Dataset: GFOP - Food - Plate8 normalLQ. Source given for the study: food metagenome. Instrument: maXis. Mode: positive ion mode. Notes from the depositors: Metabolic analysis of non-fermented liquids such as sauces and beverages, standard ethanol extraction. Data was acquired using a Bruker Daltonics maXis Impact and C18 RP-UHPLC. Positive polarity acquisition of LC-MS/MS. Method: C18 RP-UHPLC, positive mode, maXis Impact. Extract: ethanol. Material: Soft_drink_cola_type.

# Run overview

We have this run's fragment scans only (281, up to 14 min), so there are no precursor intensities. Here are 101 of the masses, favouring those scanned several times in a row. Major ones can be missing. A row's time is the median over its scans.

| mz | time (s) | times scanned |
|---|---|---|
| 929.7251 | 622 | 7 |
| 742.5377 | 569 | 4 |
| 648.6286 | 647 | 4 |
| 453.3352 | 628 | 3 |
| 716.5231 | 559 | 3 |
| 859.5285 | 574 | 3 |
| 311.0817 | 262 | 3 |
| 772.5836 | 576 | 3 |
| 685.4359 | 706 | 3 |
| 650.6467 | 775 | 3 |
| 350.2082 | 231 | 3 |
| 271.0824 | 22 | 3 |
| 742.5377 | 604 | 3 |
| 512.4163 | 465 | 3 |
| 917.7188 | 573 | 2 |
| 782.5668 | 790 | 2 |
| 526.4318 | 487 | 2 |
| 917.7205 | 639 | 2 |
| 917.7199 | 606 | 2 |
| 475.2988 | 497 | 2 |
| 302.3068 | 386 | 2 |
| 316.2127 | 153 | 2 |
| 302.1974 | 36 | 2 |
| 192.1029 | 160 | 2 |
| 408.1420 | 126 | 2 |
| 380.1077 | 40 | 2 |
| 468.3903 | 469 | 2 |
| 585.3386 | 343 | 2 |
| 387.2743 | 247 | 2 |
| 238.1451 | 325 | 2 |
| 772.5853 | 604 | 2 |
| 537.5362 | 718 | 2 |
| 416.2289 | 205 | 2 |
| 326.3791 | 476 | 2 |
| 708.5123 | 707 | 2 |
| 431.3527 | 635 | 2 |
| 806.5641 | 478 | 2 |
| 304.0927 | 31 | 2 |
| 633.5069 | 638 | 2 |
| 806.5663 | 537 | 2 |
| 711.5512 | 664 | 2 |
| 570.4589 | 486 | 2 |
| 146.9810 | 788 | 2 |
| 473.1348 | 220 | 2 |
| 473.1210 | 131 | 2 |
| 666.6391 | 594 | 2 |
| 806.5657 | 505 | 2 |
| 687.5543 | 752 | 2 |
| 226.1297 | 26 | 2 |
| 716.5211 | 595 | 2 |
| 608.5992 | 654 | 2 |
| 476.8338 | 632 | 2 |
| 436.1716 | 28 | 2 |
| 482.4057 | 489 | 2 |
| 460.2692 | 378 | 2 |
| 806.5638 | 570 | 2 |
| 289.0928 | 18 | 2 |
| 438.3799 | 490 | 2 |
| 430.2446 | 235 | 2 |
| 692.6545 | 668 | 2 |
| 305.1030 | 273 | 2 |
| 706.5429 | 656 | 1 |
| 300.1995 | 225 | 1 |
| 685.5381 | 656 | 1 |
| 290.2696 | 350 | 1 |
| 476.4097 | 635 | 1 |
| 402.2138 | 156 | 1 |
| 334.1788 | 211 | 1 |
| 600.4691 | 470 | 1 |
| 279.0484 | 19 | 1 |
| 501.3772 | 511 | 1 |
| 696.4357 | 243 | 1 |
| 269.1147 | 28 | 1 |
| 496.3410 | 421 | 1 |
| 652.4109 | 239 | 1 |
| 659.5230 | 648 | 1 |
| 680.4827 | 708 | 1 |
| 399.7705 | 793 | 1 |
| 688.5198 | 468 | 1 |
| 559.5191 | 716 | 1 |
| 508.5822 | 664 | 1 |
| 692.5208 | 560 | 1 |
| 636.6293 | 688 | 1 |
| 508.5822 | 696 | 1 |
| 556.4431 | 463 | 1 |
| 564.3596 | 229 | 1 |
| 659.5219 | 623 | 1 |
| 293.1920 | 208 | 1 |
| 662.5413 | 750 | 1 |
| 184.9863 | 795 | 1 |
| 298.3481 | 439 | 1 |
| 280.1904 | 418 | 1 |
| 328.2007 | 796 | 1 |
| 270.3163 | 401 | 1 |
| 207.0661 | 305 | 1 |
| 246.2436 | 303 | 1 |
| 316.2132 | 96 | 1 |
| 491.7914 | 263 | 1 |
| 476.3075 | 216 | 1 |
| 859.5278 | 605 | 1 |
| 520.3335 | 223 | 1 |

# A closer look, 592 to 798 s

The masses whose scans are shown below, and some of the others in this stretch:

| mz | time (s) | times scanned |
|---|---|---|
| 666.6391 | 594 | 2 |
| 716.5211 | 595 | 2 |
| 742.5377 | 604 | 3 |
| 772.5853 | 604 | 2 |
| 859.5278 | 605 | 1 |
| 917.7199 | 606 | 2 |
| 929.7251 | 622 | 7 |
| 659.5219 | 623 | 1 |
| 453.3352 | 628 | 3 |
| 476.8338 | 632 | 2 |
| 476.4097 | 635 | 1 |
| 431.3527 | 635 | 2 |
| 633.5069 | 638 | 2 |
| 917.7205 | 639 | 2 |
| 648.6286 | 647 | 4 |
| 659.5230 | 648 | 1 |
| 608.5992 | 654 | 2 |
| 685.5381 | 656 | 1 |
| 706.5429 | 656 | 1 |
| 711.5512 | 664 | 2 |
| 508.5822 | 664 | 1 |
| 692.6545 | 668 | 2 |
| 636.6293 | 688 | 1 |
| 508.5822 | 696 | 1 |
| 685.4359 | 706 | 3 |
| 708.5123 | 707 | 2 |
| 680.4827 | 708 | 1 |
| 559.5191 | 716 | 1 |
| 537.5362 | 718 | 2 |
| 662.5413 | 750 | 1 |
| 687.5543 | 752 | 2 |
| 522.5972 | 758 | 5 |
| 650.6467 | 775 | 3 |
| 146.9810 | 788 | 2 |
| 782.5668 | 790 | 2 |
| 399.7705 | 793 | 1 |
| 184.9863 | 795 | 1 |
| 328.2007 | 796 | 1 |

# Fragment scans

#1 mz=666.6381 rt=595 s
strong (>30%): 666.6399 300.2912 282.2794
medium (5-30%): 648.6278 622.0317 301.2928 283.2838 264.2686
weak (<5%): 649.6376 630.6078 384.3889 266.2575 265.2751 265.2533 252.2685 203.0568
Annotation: Likely the lipid Cer 42:1;O3 (C42H83NO4, [M+H]+). (p = 0.75).
Peak formulas, by exact mass: 252.2685 = C17H34N+; 264.2686 = C18H34N+; 265.2533 = C18H33O+; 282.2794 = C18H36NO+; 300.2912 = C18H38NO2+; 384.3889 = C24H50NO2+; 648.6278 = C42H82NO3+; 666.6399 = C42H84NO4+ precursor

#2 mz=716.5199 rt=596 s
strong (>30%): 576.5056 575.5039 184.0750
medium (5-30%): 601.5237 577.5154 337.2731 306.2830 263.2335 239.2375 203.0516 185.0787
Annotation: The ion is C39H75NO8P+. (p = 1.00). Class: Glycerophospholipids.
Peak formulas, by exact mass: 239.2375 = C16H31O+; 306.2830 = C20H36NO+; 337.2731 = C21H37O3+; 575.5039 = C37H67O4+

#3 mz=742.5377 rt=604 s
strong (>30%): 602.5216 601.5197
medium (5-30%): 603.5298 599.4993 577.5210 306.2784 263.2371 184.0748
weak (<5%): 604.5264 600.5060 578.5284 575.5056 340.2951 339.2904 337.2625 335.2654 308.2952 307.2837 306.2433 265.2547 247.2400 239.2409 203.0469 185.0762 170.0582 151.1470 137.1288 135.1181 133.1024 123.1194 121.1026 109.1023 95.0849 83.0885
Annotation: The ion is C41H77NO8P+. (p = 0.99). Class: Glycerophospholipids.
Peak formulas, by exact mass: 109.1023 = C8H13+; 184.0748 = C5H15NO4P+; 263.2371 = C18H31O+; 265.2547 = C18H33O+; 306.2784 = C20H36NO+; 339.2904 = C21H39O3+; 577.5210 = C37H69O4+; 601.5197 = C39H69O4+

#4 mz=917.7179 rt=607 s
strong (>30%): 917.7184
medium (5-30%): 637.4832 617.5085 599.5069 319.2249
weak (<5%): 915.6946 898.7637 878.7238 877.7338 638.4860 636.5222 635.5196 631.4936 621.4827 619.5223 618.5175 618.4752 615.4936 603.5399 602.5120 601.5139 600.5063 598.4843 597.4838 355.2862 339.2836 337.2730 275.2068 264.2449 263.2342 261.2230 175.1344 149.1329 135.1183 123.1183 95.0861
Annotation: Small ions: 135.1183 C10H15+, 123.1183 C9H15+. No formula scored well. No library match.

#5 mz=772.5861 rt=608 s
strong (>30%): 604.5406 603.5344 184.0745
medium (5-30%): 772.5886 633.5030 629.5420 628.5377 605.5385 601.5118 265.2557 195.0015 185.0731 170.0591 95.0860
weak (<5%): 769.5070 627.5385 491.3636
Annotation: The ion is C43H83NO8P+. (p = 0.99). Class: Glycerophospholipids.
Peak formulas, by exact mass: 95.0860 = C7H11+; 170.0591 = C4H13NO4P+; 184.0745 = C5H15NO4P+; 265.2557 = C18H33O+; 772.5886 = C43H83NO8P+ precursor

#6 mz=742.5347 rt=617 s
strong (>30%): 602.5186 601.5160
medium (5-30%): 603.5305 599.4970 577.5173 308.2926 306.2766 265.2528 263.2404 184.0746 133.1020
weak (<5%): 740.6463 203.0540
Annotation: The ion is C41H77NO8P+. (p = 1.00). Class: Glycerophospholipids.
Peak formulas, by exact mass: 133.1020 = C10H13+; 184.0746 = C5H15NO4P+; 263.2404 = C18H31O+; 265.2528 = C18H33O+; 602.5186 = C38H68NO4+

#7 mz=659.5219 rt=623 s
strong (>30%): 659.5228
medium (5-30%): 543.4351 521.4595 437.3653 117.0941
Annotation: Tentative composition C39H72NaO6+.

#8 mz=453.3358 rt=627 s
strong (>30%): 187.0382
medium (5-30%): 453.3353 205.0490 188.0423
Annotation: Tentative composition C28H46NaO3+. (p = 0.58).
Possible structures for C28H46O3 [M+Na]+ (probability): 11% Cc1c(O)cc2c(c1C=O)OC(C)(CCCC(C)CCCC(C)CCCC(C)C)CC2; 10% Cc1cc(O)c(C=O)c2c1OC(C)(CCCC(C)CCCC(C)CCCC(C)C)CC2; 6% CC(=O)c1c(O)ccc2c1OC(C)(CCCC(C)CCCC(C)CCCC(C)C)CC2; 4% CC(=O)c1cc2c(cc1O)OC(C)(CCCC(C)CCCC(C)CCCC(C)C)CC2; 69% other

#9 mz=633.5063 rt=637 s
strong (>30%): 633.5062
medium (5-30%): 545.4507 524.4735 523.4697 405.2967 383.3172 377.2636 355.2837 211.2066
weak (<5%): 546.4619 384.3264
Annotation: Likely formula C37H70O6 ([M+Na]+, ion C37H70NaO6+). (p = 0.99). Class: Glycerolipids.
Peak formulas, by exact mass: 211.2066 = C14H27O+; 405.2967 = C23H42NaO4+; 523.4697 = C31H64NaO4+; 633.5062 = C37H70NaO6+ precursor

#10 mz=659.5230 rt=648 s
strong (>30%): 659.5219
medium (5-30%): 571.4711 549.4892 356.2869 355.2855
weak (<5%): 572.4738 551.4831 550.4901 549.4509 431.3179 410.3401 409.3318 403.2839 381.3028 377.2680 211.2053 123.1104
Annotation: Tentative composition C39H72NaO6+.
Peak formulas, by exact mass: 211.2053 = C14H27O+; 403.2839 = C23H40NaO4+; 431.3179 = C25H44NaO4+; 659.5219 = C39H72NaO6+ precursor

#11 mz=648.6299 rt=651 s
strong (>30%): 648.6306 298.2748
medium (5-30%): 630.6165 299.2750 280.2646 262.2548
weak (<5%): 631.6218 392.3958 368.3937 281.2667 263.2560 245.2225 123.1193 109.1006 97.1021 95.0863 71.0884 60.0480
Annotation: Likely the lipid Cer 42:2;O2 (C42H81NO3, [M+H]+). (p = 0.79).
Peak formulas, by exact mass: 95.0863 = C7H11+; 262.2548 = C18H32N+; 280.2646 = C18H34NO+; 298.2748 = C18H36NO2+; 299.2750 = C22H35+; 368.3937 = C24H50NO+; 630.6165 = C42H80NO2+; 648.6306 = C42H82NO3+ precursor

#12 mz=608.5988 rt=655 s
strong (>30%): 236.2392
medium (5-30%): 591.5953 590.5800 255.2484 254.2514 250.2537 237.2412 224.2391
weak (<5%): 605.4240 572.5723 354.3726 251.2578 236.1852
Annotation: A weak lead: Cer 39:1;O2, C39H77NO3, [M+H]+. (p = 0.66).
Peak formulas, by exact mass: 224.2391 = C15H30N+; 236.2392 = C16H30N+; 250.2537 = C17H32N+; 254.2514 = C16H32NO+

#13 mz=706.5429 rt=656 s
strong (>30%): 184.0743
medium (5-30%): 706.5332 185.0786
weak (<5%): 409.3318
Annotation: Likely formula C38H76NO8P ([M+H]+, ion C38H77NO8P+). (p = 0.82). Class: Glycerophospholipids.
Peak formulas, by exact mass: 184.0743 = C5H15NO4P+

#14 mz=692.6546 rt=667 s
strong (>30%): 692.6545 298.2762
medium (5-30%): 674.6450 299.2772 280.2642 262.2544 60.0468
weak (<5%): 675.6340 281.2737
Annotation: Precursor loses NH3 to 675.6340, H2O to 674.6450. Formula candidates: C44H86NO4+ 0.88. The first would be C44H85NO4 as [M+H]+. Under C44H86NO4+: fragments: 675.6340 C44H83O4+, 674.6450 C44H84NO3+, 298.2762 C18H36NO2+, 280.2642 C18H34NO+, 262.2544 C18H32N+. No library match.

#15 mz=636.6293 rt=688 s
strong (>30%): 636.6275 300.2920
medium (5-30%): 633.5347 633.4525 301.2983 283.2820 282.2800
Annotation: Tentative composition C41H82NO3+. (p = 0.72).
Peak formulas, by exact mass: 282.2800 = C18H36NO+; 300.2920 = C18H38NO2+; 636.6275 = C41H82NO3+ precursor

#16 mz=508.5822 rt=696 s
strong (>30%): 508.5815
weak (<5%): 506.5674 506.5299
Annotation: Tentative composition C35H74N+.

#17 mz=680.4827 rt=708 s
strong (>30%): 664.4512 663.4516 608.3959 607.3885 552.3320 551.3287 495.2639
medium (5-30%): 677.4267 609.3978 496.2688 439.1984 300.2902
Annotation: Tentative composition C42H67NO4P+. (p = 0.74). Class: Organic phosphoric acids and derivatives.
Peak formulas, by exact mass: 495.2639 = C30H40O4P+; 551.3287 = C34H48O4P+; 607.3885 = C38H56O4P+; 608.3959 = C37H55NO4P+; 663.4516 = C42H64O4P+; 664.4512 = C41H63NO4P+

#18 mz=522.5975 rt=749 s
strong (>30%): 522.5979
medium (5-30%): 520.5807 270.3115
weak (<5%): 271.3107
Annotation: The ion is C36H76N+.

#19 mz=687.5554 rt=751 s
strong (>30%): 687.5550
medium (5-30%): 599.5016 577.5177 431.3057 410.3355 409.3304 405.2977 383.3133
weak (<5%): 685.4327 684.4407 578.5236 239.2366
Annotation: Likely formula C41H76O6 ([M+Na]+, ion C41H76NaO6+). (p = 0.96).
Peak formulas, by exact mass: 239.2366 = C16H31O+; 383.3133 = C21H44NaO4+; 405.2977 = C23H42NaO4+; 687.5550 = C41H76NaO6+ precursor

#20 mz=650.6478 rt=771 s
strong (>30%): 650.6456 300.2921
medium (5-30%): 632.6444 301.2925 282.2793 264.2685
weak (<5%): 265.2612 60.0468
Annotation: Likely formula C42H83NO3 ([M+H]+, ion C42H84NO3+). (p = 0.93). Class: Sphingolipids.
Peak formulas, by exact mass: 264.2685 = C18H34N+; 282.2793 = C18H36NO+; 300.2921 = C18H38NO2+; 650.6456 = C42H84NO3+ precursor
Possible structures for C42H83NO3 [M+H]+ (probability): 21% N-tetracosanoyl-3-ketodihydrosphingosine, CCCCCCCCCCCCCCCCCCCCCCCC(=O)NC(CO)C(=O)CCCCCCCCCCCCCCC; 79% other

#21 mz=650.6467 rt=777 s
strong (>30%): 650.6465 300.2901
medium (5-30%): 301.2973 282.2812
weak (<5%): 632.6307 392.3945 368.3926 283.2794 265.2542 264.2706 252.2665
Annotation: Likely formula C42H83NO3 ([M+H]+, ion C42H84NO3+). (p = 0.95).
Peak formulas, by exact mass: 264.2706 = C18H34N+; 265.2542 = C18H33O+; 282.2812 = C18H36NO+; 300.2901 = C18H38NO2+; 368.3926 = C24H50NO+; 392.3945 = C26H50NO+; 650.6465 = C42H84NO3+ precursor
Possible structures for C42H83NO3 [M+H]+ (probability): 21% N-tetracosanoyl-3-ketodihydrosphingosine, CCCCCCCCCCCCCCCCCCCCCCCC(=O)NC(CO)C(=O)CCCCCCCCCCCCCCC; 79% other

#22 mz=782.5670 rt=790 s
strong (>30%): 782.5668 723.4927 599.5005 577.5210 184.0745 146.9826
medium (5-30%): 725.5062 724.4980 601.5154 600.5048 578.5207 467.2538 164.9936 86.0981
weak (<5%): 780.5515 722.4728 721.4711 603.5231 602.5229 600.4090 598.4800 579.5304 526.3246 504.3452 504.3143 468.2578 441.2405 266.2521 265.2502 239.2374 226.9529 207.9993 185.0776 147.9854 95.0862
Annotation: The ion is C42H82NNaO8P+. (p = 0.97). Class: Glycerophospholipids.
Peak formulas, by exact mass: 86.0981 = C5H12N+; 146.9826 = C2H5NaO4P+; 164.9936 = C2H7NaO5P+; 467.2538 = C23H41NaO6P+; 723.4927 = C39H73NaO8P+; 725.5062 = C39H75NaO8P+; 782.5668 = C42H82NNaO8P+ precursor

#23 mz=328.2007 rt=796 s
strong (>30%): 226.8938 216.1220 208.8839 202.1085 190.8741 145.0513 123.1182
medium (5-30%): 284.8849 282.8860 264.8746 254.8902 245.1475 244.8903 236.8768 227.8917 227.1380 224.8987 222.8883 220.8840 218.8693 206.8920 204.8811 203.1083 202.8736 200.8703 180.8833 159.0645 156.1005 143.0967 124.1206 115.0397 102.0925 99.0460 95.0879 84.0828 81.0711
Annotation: Small ions: 123.1182 C9H15+, 99.0460 C5H7O2+, 84.0828 C5H10N+, 81.0711 C6H9+. No formula scored well. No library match.

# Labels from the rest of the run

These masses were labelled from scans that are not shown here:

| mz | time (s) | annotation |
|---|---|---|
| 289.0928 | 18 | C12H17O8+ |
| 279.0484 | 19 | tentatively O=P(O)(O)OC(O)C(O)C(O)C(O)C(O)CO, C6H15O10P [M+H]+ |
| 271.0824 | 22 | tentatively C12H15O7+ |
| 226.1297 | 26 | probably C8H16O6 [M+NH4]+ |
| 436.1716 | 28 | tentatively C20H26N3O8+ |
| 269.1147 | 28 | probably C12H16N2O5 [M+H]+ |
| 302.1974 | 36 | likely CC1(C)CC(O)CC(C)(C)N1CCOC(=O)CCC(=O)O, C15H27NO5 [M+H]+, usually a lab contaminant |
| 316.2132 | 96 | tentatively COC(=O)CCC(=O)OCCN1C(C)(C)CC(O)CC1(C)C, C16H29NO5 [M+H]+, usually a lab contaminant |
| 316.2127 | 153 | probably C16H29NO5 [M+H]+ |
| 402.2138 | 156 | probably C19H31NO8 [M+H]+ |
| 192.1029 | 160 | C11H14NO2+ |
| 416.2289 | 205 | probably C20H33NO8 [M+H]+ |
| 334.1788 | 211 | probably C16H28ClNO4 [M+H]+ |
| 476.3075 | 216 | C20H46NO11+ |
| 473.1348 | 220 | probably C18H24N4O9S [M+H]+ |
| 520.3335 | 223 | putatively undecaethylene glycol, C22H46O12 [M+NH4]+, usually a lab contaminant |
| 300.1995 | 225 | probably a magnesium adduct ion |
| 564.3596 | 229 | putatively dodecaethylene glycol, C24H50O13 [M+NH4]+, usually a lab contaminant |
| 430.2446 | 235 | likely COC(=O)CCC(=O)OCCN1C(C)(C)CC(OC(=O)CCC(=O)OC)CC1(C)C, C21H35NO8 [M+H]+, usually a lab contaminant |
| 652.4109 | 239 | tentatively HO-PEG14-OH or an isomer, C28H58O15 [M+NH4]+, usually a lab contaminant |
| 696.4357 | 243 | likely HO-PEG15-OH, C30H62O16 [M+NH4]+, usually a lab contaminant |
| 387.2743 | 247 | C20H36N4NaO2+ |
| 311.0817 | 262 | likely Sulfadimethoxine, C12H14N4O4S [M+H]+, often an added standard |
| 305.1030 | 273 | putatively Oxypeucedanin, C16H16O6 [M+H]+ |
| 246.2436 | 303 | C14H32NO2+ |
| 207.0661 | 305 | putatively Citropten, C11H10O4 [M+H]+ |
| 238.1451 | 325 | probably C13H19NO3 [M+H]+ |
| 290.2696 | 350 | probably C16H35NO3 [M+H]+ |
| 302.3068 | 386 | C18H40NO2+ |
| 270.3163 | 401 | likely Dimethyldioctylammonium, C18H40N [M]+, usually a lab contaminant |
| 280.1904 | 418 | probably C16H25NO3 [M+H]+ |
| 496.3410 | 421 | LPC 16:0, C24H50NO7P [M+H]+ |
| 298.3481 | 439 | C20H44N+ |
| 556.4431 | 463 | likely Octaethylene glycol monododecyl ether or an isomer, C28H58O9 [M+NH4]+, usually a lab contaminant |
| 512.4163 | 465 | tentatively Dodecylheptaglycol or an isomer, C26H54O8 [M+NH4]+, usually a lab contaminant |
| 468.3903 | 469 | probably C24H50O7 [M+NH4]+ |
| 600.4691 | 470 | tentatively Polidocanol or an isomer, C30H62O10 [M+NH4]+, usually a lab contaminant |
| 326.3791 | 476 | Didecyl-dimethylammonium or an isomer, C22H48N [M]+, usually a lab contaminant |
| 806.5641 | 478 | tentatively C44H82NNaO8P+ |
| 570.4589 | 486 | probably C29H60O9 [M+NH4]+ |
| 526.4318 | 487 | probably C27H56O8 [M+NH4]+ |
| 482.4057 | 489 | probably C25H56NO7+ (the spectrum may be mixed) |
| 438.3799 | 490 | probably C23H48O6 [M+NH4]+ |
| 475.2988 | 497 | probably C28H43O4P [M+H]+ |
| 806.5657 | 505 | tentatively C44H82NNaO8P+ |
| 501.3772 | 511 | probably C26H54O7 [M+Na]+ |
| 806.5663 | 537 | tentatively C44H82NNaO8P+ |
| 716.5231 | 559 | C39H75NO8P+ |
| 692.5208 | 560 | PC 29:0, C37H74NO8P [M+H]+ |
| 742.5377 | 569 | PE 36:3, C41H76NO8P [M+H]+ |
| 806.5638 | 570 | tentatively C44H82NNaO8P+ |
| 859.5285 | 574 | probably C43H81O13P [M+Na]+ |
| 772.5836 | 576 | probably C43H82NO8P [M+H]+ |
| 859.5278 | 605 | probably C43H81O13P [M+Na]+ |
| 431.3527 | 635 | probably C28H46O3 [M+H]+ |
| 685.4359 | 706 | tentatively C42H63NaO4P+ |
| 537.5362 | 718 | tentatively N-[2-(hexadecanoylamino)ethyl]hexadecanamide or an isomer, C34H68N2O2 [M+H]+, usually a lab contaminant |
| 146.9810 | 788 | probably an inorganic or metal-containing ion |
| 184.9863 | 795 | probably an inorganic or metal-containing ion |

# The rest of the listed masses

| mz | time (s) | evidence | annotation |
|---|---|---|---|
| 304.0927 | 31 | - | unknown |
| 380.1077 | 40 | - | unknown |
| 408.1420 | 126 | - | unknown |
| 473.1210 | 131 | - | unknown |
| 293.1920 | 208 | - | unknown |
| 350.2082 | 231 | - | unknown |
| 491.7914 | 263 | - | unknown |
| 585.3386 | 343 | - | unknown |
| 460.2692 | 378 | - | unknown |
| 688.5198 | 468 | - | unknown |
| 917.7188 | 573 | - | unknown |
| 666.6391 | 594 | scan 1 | likely Cer 42:1;O3, C42H83NO4 [M+H]+ |
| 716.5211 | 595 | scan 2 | C39H75NO8P+ |
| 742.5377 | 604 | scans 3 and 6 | C41H77NO8P+ |
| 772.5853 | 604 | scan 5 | C43H83NO8P+ |
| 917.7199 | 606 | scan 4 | unknown |
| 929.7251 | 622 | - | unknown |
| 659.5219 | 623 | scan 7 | tentatively C39H72NaO6+ |
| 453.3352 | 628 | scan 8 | tentatively C28H46NaO3+ |
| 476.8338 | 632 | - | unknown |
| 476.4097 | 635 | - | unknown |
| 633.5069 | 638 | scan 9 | probably C37H70O6 [M+Na]+ |
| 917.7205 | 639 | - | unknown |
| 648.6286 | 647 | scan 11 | likely Cer 42:2;O2, C42H81NO3 [M+H]+ |
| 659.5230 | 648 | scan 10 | tentatively C39H72NaO6+ |
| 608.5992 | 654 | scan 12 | tentatively Cer 39:1;O2, C39H77NO3 [M+H]+ |
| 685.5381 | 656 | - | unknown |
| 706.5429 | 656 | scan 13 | probably C38H76NO8P [M+H]+ |
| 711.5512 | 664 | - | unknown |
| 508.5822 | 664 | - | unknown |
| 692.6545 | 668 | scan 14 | unknown |
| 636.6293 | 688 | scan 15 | tentatively C41H82NO3+ |
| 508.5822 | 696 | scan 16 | tentatively C35H74N+ |
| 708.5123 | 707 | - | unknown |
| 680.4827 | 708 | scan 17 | tentatively C42H67NO4P+ |
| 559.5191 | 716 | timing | probably [M+Na]+ of the molecule that gives 537.5362 (tentatively N-[2-(hexadecanoylamino)ethyl]hexadecanamide or an isomer), usually a lab contaminant |
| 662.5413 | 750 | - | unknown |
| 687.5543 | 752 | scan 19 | probably C41H76O6 [M+Na]+ |
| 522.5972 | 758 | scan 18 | probably C36H76N+ |
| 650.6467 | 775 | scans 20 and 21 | probably C42H83NO3 [M+H]+ |
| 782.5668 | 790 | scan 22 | C42H82NNaO8P+ |
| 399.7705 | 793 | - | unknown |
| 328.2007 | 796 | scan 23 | unknown |

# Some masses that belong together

- At 718 s, 2 masses probably come from one molecule, tentatively N-[2-(hexadecanoylamino)ethyl]hexadecanamide or an isomer (C34H68N2O2), usually a lab contaminant: 537.5362 [M+H]+ and 559.5191 [M+Na]+.